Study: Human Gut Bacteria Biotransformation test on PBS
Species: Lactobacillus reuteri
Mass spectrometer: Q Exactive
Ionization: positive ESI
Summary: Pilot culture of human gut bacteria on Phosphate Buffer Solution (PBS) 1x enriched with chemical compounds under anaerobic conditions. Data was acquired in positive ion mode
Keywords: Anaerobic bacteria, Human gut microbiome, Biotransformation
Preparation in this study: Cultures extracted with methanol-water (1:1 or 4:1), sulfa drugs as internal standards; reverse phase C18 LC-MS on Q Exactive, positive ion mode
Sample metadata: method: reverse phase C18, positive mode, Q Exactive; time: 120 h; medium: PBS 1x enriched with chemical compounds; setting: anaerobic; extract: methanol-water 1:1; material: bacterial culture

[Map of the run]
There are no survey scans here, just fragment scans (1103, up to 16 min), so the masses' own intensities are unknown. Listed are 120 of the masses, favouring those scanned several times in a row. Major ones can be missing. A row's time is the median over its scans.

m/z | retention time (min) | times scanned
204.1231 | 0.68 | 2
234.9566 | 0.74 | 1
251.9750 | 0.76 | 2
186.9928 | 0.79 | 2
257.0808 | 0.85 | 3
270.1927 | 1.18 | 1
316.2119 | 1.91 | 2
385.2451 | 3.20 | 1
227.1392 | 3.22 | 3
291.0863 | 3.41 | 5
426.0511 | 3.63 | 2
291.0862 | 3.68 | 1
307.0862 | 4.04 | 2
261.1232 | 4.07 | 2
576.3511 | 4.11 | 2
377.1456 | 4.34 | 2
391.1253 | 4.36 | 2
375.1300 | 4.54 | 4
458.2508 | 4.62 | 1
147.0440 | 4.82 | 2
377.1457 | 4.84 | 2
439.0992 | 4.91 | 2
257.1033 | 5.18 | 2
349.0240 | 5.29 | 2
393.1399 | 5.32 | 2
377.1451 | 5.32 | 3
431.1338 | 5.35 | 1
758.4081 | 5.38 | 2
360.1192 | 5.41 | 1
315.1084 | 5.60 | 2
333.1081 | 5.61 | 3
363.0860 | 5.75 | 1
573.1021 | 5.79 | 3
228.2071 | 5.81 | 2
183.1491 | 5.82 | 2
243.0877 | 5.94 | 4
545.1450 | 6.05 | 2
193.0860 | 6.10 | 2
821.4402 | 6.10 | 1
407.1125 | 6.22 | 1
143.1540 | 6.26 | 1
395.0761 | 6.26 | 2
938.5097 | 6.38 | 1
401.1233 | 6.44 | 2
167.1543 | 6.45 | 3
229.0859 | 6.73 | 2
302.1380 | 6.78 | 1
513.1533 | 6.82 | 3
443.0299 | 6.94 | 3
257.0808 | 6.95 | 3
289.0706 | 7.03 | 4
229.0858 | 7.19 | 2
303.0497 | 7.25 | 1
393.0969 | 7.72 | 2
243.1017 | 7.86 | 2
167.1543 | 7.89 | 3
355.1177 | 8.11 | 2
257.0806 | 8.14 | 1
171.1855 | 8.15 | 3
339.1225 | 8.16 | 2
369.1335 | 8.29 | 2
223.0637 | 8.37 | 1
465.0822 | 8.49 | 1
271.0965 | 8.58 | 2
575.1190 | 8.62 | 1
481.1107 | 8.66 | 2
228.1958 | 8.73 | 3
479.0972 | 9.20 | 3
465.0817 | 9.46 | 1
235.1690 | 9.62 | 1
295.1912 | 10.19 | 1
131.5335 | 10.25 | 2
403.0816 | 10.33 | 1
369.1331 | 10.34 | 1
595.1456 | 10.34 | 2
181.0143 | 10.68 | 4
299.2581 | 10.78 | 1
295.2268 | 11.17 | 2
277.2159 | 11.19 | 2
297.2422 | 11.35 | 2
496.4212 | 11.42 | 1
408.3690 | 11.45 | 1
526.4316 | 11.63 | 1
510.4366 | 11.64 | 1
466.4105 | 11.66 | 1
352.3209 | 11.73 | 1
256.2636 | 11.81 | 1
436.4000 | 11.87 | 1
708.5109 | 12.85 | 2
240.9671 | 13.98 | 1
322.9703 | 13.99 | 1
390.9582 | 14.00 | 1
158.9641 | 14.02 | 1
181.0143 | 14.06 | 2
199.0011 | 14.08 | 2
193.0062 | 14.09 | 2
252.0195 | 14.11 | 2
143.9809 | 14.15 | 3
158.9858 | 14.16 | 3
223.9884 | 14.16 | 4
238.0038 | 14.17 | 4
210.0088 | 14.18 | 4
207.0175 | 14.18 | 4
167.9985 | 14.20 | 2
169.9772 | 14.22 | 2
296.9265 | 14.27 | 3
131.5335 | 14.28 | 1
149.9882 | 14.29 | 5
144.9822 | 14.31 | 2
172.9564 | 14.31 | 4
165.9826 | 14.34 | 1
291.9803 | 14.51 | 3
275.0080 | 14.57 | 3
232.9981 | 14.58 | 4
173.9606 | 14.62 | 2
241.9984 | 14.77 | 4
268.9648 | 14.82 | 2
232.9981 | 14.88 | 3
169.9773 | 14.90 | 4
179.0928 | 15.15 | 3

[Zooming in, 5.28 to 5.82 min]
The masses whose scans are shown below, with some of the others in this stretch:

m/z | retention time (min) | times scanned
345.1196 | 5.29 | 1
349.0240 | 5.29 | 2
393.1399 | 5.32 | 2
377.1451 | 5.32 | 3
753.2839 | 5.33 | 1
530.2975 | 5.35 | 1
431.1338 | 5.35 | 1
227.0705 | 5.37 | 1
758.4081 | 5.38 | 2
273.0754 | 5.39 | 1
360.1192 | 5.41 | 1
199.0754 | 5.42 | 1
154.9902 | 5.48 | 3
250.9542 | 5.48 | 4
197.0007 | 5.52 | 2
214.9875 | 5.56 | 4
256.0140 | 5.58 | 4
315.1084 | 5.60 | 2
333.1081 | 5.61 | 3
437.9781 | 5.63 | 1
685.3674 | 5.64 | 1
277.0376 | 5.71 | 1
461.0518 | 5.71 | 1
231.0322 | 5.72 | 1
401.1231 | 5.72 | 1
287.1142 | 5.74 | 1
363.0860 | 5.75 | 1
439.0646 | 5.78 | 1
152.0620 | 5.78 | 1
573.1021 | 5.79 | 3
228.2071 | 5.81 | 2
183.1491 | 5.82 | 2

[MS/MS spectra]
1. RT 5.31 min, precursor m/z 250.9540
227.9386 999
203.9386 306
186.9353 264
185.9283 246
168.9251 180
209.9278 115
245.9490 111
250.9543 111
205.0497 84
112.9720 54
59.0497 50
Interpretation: Reads as inorganic or metal-containing ion. Estimated probability 0.80.

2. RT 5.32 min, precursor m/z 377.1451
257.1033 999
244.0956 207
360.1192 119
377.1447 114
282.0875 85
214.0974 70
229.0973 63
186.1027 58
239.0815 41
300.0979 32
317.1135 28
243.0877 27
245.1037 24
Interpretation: [M+H]+ of C17H20N4O6, probably Riboflavin, Cc1cc2nc3c(=O)[nH]c(=O)nc-3n(CC(O)C(O)C(O)CO)c2cc1C. Estimated probability 0.81. Class: Pteridines and derivatives.
Annotated peaks: 186.1027: C11H12N3+ | 214.0974: C12H12N3O+ | 229.0973: C13H13N2O2+ | 239.0815: C14H11N2O2+ | 244.0956: C12H12N4O2+• | 257.1033: C13H13N4O2+ from *Cn1c2nc(=O)[nH]c(=O)c-2nc2cc(C)c(C)cc21 | 282.0875: C15H12N3O3+ | 360.1192: C17H18N3O6+ | 377.1447: C17H21N4O6+ (precursor)
Ranked candidates for C17H20N4O6 [M+H]+: Riboflavin, Cc1cc2nc3c(=O)[nH]c(=O)nc-3n(CC(O)C(O)C(O)CO)c2cc1C 0.81 | something else 0.19

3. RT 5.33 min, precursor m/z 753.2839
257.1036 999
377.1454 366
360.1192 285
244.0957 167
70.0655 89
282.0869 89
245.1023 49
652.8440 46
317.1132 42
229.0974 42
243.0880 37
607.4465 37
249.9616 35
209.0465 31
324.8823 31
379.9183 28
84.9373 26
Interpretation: Comes out with scan 2, and together they fit one molecule, C17H20N4O6, as [M+H]+ there and [2M+H]+ here. [2M+H]+ of C17H20N4O6; best candidate, uncertain: Riboflavin, Cc1cc2nc3c(=O)[nH]c(=O)nc-3n(CC(O)C(O)C(O)CO)c2cc1C. Another ion of the same compound would help confirm this. Estimated probability 0.58.
Annotated peaks: 70.0655: C4H8N+ | 229.0974: C13H13N2O2+ | 244.0957: C12H12N4O2+• | 245.1023: C11H17O6+ | 257.1036: C13H13N4O2+ | 282.0869: C15H12N3O3+ | 317.1132: C16H17N2O5+ | 360.1192: C17H18N3O6+

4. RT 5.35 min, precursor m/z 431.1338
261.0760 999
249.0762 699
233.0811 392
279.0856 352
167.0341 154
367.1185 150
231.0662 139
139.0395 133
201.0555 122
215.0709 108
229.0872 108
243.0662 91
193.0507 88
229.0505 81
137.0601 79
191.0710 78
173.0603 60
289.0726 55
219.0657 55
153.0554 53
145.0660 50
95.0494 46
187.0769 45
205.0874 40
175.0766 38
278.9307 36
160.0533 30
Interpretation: Ion C22H23O9+, likely [M+H]+ of C22H22O9; structure open. Estimated probability 0.71.
Annotated peaks: 95.0494: C6H7O+ | 137.0601: C8H9O2+ | 139.0395: C7H7O3+ | 153.0554: C8H9O3+ | 167.0341: C8H7O4+ | 173.0603: C11H9O2+ | 191.0710: C11H11O3+ | 201.0555: C12H9O3+ | 215.0709: C13H11O3+ | 219.0657: C12H11O4+ | 229.0505: C13H9O4+ | 231.0662: C13H11O4+ | 233.0811: C13H13O4+ | 243.0662: C14H11O4+ | 249.0762: C13H13O5+ | 261.0760: C14H13O5+ | 279.0856: C14H15O6+ | 367.1185: C21H19O6+

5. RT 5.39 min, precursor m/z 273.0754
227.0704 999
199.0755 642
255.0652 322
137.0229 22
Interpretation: Ion C15H13O5+, likely [M+H]+ of C15H12O5; structure open. Estimated probability 1.00.
Annotated peaks: 199.0755: C13H11O2+ | 227.0704: C14H11O3+ | 255.0652: C15H11O4+
Ranked candidates for C15H12O5 [M+H]+: Garbanzol, O=C1c2ccc(O)cc2OC(c2ccc(O)cc2)C1O 0.48 | 2,7,4'-trihydroxyisoflavanone, O=C1c2ccc(O)cc2OC(O)C1c1ccc(O)cc1 0.04 | something else 0.48

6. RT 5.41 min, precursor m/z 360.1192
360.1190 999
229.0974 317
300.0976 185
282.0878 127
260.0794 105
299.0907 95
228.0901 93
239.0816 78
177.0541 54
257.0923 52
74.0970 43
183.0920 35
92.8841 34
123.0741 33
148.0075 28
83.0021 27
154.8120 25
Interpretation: Best ion formula, uncertain: C17H18N3O6+. Estimated probability 0.59.
Annotated peaks: 177.0541: C10H9O3+ | 183.0920: C12H11N2+ | 228.0901: C13H12N2O2+• | 229.0974: C13H13N2O2+ | 239.0816: C14H11N2O2+ | 257.0923: C14H13N2O3+ | 260.0794: C13H12N2O4+• | 282.0878: C15H12N3O3+ | 300.0976: C15H14N3O4+ | 360.1190: C17H18N3O6+ (precursor)

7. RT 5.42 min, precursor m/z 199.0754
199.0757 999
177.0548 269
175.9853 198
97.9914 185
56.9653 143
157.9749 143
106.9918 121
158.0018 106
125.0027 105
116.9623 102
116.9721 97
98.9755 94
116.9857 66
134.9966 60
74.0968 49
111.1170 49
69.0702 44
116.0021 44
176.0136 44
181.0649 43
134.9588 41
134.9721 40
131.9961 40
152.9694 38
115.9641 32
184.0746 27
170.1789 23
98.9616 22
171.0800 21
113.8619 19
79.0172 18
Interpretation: Best ion formula, uncertain: C13H11O2+. May be an in-source fragment.

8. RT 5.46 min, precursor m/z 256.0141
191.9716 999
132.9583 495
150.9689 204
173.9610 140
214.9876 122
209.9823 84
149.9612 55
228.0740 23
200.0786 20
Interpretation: Reads as inorganic or metal-containing ion. Estimated probability 0.80.

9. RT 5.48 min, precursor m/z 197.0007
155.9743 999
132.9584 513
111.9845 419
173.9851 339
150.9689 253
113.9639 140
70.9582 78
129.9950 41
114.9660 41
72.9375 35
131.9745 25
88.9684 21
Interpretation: Reads as inorganic or metal-containing ion. Estimated probability 0.80.

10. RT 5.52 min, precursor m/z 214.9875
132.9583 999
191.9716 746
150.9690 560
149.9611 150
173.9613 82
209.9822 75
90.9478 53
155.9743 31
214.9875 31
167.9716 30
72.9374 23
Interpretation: Reads as inorganic or metal-containing ion. Estimated probability 0.80.

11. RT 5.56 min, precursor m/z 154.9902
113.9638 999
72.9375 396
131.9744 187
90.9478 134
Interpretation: Reads as inorganic or metal-containing ion. Estimated probability 0.80.

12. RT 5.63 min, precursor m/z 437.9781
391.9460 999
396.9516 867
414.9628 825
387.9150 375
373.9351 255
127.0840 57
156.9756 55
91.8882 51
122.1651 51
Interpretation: Reads as inorganic or metal-containing ion. Estimated probability 0.80.

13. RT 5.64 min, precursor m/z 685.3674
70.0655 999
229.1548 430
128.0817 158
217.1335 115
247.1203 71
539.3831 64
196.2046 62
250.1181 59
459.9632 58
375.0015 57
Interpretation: Best ion formula, uncertain: C33H49N8O8+. Estimated probability 0.69.
Annotated peaks: 70.0655: C4H8N+ | 128.0817: C5H10N3O+ | 217.1335: C13H17N2O+ | 229.1548: C11H21N2O3+ | 250.1181: C12H16N3O3+ | 539.3831: C29H47N8O2+

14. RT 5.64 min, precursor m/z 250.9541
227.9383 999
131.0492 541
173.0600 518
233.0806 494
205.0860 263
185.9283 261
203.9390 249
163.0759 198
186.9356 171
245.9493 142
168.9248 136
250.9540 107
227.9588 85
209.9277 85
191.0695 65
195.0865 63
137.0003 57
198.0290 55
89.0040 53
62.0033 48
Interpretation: Reads as inorganic or metal-containing ion. A better scan would help confirm this. Estimated probability 0.78.

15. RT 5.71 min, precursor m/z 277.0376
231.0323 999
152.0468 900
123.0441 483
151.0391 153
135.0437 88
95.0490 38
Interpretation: Precursor loses CH2O2 to 231.0323. Candidate ion formulas, none certain: C10H13O7S+ 0.89; C13H10ClN2O3+ 0.11. If right, neutral C10H12O7S, [M+H]+. Under C10H13O7S+: fragments: 231.0323 C9H11O5S+, 151.0391 C8H7O3+, 135.0437 C8H7O2+, 123.0441 C7H7O2+.

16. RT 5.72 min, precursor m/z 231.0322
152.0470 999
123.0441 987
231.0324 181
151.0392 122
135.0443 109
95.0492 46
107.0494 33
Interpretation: Best ion formula, uncertain: C9H11O5S+. Estimated probability 0.70.
Annotated peaks: 95.0492: C6H7O+ | 123.0441: C7H7O2+ | 135.0443: C8H7O2+ | 151.0392: C8H7O3+ | 152.0470: C8H8O3+• | 231.0324: C9H11O5S+ (precursor)

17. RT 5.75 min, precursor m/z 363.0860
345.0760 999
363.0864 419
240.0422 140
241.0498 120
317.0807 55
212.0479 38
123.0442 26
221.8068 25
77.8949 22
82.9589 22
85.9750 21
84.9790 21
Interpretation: Best ion formula, uncertain: C21H15O6+. Estimated probability 0.85.
Annotated peaks: 240.0422: C14H8O4+• | 241.0498: C14H9O4+ | 317.0807: C20H13O4+ | 345.0760: C21H13O5+ | 363.0864: C21H15O6+ (precursor)

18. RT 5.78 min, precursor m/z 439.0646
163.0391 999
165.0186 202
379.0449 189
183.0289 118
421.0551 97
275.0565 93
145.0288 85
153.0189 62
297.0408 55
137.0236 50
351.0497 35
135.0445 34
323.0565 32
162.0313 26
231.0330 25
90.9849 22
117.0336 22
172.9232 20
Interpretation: Ion C22H15O10+, likely [M+H]+ of C22H14O10; structure open. Estimated probability 0.78.
Annotated peaks: 137.0236: C7H5O3+ | 145.0288: C9H5O2+ | 153.0189: C7H5O4+ | 163.0391: C9H7O3+ | 165.0186: C8H5O4+ | 183.0289: C8H7O5+ | 379.0449: C20H11O8+ | 421.0551: C22H13O9+

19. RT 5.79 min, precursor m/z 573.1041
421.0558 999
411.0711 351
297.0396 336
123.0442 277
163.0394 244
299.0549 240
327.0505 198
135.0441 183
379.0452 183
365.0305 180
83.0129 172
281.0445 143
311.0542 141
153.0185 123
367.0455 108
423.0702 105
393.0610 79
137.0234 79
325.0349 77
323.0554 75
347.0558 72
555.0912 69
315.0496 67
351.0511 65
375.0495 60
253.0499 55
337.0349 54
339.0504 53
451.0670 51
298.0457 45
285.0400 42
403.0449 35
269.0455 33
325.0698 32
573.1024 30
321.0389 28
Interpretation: Ion C30H21O12+, likely [M+H]+ of C30H20O12; structure open. Estimated probability 0.90.
Annotated peaks: 83.0129: C4H3O2+ | 123.0442: C7H7O2+ | 135.0441: C8H7O2+ | 137.0234: C7H5O3+ | 153.0185: C7H5O4+ | 163.0394: C9H7O3+ | 253.0499: C15H9O4+ | 281.0445: C16H9O5+ | 285.0400: C15H9O6+ | 297.0396: C16H9O6+ | 299.0549: C16H11O6+ | 315.0496: C16H11O7+ | 323.0554: C18H11O6+ | 325.0349: C17H9O7+ | 327.0505: C17H11O7+ | 339.0504: C18H11O7+ | 347.0558: C20H11O6+ | 351.0511: C19H11O7+ | 367.0455: C19H11O8+ | 375.0495: C21H11O7+ | 379.0452: C20H11O8+ | 393.0610: C21H13O8+ | 411.0711: C21H15O9+ | 421.0558: C22H13O9+ | 423.0702: C22H15O9+ | 451.0670: C23H15O10+ | 555.0912: C30H19O11+ | 573.1024: C30H21O12+ (precursor)
Ranked candidates for C30H20O12 [M+H]+: O=C1CC(c2ccc(O)c(O)c2)Oc2c1c(O)cc(O)c2-c1cc(-c2cc(=O)c3c(O)cc(O)cc3o2)cc(O)c1O 0.07 | O=C1CC(c2ccc(O)c(O)c2)Oc2cc(O)c(-c3c(-c4cc(=O)c5c(O)cc(O)cc5o4)ccc(O)c3O)c(O)c21 0.03 | something else 0.90

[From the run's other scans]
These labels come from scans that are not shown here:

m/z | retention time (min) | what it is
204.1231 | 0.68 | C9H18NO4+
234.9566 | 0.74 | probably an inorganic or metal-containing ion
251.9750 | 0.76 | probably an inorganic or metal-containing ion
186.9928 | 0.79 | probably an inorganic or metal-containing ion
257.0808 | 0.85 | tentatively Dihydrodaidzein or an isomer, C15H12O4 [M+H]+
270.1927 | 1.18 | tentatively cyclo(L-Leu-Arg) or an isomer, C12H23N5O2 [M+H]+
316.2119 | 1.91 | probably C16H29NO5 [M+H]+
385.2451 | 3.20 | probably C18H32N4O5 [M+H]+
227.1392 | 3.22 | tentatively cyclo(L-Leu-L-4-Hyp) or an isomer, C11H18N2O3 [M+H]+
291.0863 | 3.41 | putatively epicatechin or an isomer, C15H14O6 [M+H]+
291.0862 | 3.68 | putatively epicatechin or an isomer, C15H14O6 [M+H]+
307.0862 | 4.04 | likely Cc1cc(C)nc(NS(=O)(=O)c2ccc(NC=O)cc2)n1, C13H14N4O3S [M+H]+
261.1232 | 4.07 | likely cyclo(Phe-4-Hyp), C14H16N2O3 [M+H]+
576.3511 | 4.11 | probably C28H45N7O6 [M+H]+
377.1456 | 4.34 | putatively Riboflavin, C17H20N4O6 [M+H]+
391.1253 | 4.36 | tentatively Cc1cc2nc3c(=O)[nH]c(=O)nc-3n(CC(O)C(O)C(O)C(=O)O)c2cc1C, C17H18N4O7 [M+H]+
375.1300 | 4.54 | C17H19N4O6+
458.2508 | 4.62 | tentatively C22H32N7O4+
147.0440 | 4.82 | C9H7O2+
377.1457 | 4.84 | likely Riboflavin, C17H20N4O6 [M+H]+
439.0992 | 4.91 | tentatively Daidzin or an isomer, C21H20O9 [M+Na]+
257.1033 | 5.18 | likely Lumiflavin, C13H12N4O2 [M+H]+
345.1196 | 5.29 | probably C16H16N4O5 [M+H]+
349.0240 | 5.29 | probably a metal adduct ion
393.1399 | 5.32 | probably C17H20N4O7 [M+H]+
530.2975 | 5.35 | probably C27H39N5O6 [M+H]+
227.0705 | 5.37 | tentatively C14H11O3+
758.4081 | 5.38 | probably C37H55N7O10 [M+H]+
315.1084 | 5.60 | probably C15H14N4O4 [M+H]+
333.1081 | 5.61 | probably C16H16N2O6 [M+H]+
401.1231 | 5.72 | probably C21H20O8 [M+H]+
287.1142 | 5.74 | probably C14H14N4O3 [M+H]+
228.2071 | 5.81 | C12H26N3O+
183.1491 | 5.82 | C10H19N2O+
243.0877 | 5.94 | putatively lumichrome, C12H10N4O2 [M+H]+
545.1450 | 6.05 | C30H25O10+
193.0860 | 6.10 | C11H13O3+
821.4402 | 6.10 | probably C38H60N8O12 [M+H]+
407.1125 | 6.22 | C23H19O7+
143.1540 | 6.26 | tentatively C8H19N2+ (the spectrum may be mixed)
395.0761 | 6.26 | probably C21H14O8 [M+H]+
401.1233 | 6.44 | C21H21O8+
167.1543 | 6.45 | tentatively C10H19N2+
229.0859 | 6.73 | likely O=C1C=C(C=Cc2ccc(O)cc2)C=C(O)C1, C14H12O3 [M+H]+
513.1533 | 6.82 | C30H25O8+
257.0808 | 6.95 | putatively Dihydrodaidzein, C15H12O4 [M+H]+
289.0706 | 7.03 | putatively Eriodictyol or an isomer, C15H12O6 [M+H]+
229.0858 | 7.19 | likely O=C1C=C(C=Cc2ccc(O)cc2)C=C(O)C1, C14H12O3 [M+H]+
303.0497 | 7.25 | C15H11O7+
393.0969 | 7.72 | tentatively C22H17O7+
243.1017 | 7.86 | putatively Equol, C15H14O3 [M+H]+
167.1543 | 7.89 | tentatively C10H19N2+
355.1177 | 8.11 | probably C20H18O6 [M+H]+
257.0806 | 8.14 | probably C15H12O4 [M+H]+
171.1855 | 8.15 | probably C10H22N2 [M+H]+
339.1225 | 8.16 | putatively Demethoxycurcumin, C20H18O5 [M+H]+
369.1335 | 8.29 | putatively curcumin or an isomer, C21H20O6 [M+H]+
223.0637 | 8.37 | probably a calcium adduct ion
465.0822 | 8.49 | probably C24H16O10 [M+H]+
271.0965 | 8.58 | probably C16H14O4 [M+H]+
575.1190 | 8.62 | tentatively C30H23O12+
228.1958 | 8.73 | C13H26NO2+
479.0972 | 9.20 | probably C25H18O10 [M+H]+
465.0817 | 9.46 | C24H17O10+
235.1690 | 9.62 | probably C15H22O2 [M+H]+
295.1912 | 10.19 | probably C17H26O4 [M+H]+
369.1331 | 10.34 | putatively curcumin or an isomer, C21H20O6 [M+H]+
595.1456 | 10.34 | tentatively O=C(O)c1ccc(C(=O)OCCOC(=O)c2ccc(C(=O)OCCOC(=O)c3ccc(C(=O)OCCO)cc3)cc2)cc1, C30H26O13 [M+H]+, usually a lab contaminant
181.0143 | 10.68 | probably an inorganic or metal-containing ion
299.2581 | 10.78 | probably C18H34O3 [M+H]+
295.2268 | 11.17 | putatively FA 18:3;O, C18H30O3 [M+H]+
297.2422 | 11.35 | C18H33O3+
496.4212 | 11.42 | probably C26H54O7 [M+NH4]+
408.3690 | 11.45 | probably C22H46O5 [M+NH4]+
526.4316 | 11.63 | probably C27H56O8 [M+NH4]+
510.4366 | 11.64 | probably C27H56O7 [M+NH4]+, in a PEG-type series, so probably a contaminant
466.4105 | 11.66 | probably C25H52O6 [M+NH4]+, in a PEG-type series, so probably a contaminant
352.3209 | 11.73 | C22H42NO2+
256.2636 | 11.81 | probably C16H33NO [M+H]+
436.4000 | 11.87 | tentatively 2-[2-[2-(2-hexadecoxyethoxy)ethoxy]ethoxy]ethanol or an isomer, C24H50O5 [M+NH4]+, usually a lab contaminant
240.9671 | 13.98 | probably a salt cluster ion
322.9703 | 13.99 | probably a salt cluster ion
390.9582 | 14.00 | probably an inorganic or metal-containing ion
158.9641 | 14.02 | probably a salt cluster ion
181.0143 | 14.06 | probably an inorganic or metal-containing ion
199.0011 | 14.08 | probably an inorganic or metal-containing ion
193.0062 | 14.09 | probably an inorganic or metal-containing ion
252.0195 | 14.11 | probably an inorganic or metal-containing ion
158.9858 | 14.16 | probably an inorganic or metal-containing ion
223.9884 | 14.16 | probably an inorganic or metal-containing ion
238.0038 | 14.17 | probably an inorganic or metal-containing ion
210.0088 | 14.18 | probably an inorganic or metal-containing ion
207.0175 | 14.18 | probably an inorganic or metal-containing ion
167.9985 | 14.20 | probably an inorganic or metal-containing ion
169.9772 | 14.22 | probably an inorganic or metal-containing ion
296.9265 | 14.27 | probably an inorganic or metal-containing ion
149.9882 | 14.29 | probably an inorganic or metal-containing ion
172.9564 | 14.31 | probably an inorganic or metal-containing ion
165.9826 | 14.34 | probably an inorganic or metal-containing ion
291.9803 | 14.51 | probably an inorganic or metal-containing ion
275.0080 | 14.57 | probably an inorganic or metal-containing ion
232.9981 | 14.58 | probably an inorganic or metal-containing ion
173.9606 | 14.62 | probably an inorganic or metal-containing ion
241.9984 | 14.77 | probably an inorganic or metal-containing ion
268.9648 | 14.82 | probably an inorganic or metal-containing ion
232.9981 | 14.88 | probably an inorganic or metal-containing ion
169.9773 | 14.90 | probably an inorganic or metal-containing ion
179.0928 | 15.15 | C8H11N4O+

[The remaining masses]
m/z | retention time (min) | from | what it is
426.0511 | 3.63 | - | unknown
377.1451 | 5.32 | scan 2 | likely Riboflavin, C17H20N4O6 [M+H]+
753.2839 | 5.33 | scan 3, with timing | probably [2M+H]+ of the molecule that gives 377.1451 (likely Riboflavin)
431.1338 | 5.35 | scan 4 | probably C22H22O9 [M+H]+
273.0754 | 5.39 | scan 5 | probably C15H12O5 [M+H]+
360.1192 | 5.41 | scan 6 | tentatively C17H18N3O6+
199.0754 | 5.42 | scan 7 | tentatively C13H11O2+
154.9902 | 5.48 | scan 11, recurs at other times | probably an inorganic or metal-containing ion (perhaps background, or a peak's tail)
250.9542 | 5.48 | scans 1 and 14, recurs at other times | probably an inorganic or metal-containing ion (perhaps background, or a peak's tail)
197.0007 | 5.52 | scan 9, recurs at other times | probably an inorganic or metal-containing ion (perhaps background, or a peak's tail)
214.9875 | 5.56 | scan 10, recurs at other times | probably an inorganic or metal-containing ion (perhaps background, or a peak's tail)
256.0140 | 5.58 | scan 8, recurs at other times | probably an inorganic or metal-containing ion (perhaps background, or a peak's tail)
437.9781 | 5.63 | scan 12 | probably an inorganic or metal-containing ion
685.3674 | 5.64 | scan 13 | tentatively C33H49N8O8+
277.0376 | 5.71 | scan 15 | unknown
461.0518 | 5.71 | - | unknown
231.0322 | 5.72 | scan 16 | tentatively C9H11O5S+
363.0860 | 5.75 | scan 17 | tentatively C21H15O6+
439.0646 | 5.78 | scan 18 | probably C22H14O10 [M+H]+
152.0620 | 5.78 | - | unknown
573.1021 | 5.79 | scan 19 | probably C30H20O12 [M+H]+
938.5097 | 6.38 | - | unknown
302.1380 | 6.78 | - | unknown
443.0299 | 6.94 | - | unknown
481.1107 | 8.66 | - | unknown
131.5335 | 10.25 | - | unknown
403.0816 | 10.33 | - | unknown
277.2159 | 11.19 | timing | probably [M+H-H2O]+ of the molecule that gives 295.2268 (putatively FA 18:3;O)
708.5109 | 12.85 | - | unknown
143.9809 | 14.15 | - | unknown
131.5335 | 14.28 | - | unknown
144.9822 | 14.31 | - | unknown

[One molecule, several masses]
- At 5.32 min, 2 masses probably come from one molecule, likely Riboflavin (C17H20N4O6): 377.1451 [M+H]+ and 753.2839 [2M+H]+.
- At 11.17 min, 2 masses probably come from one molecule, putatively FA 18:3;O (C18H30O3): 295.2268 [M+H]+ and 277.2159 [M+H-H2O]+.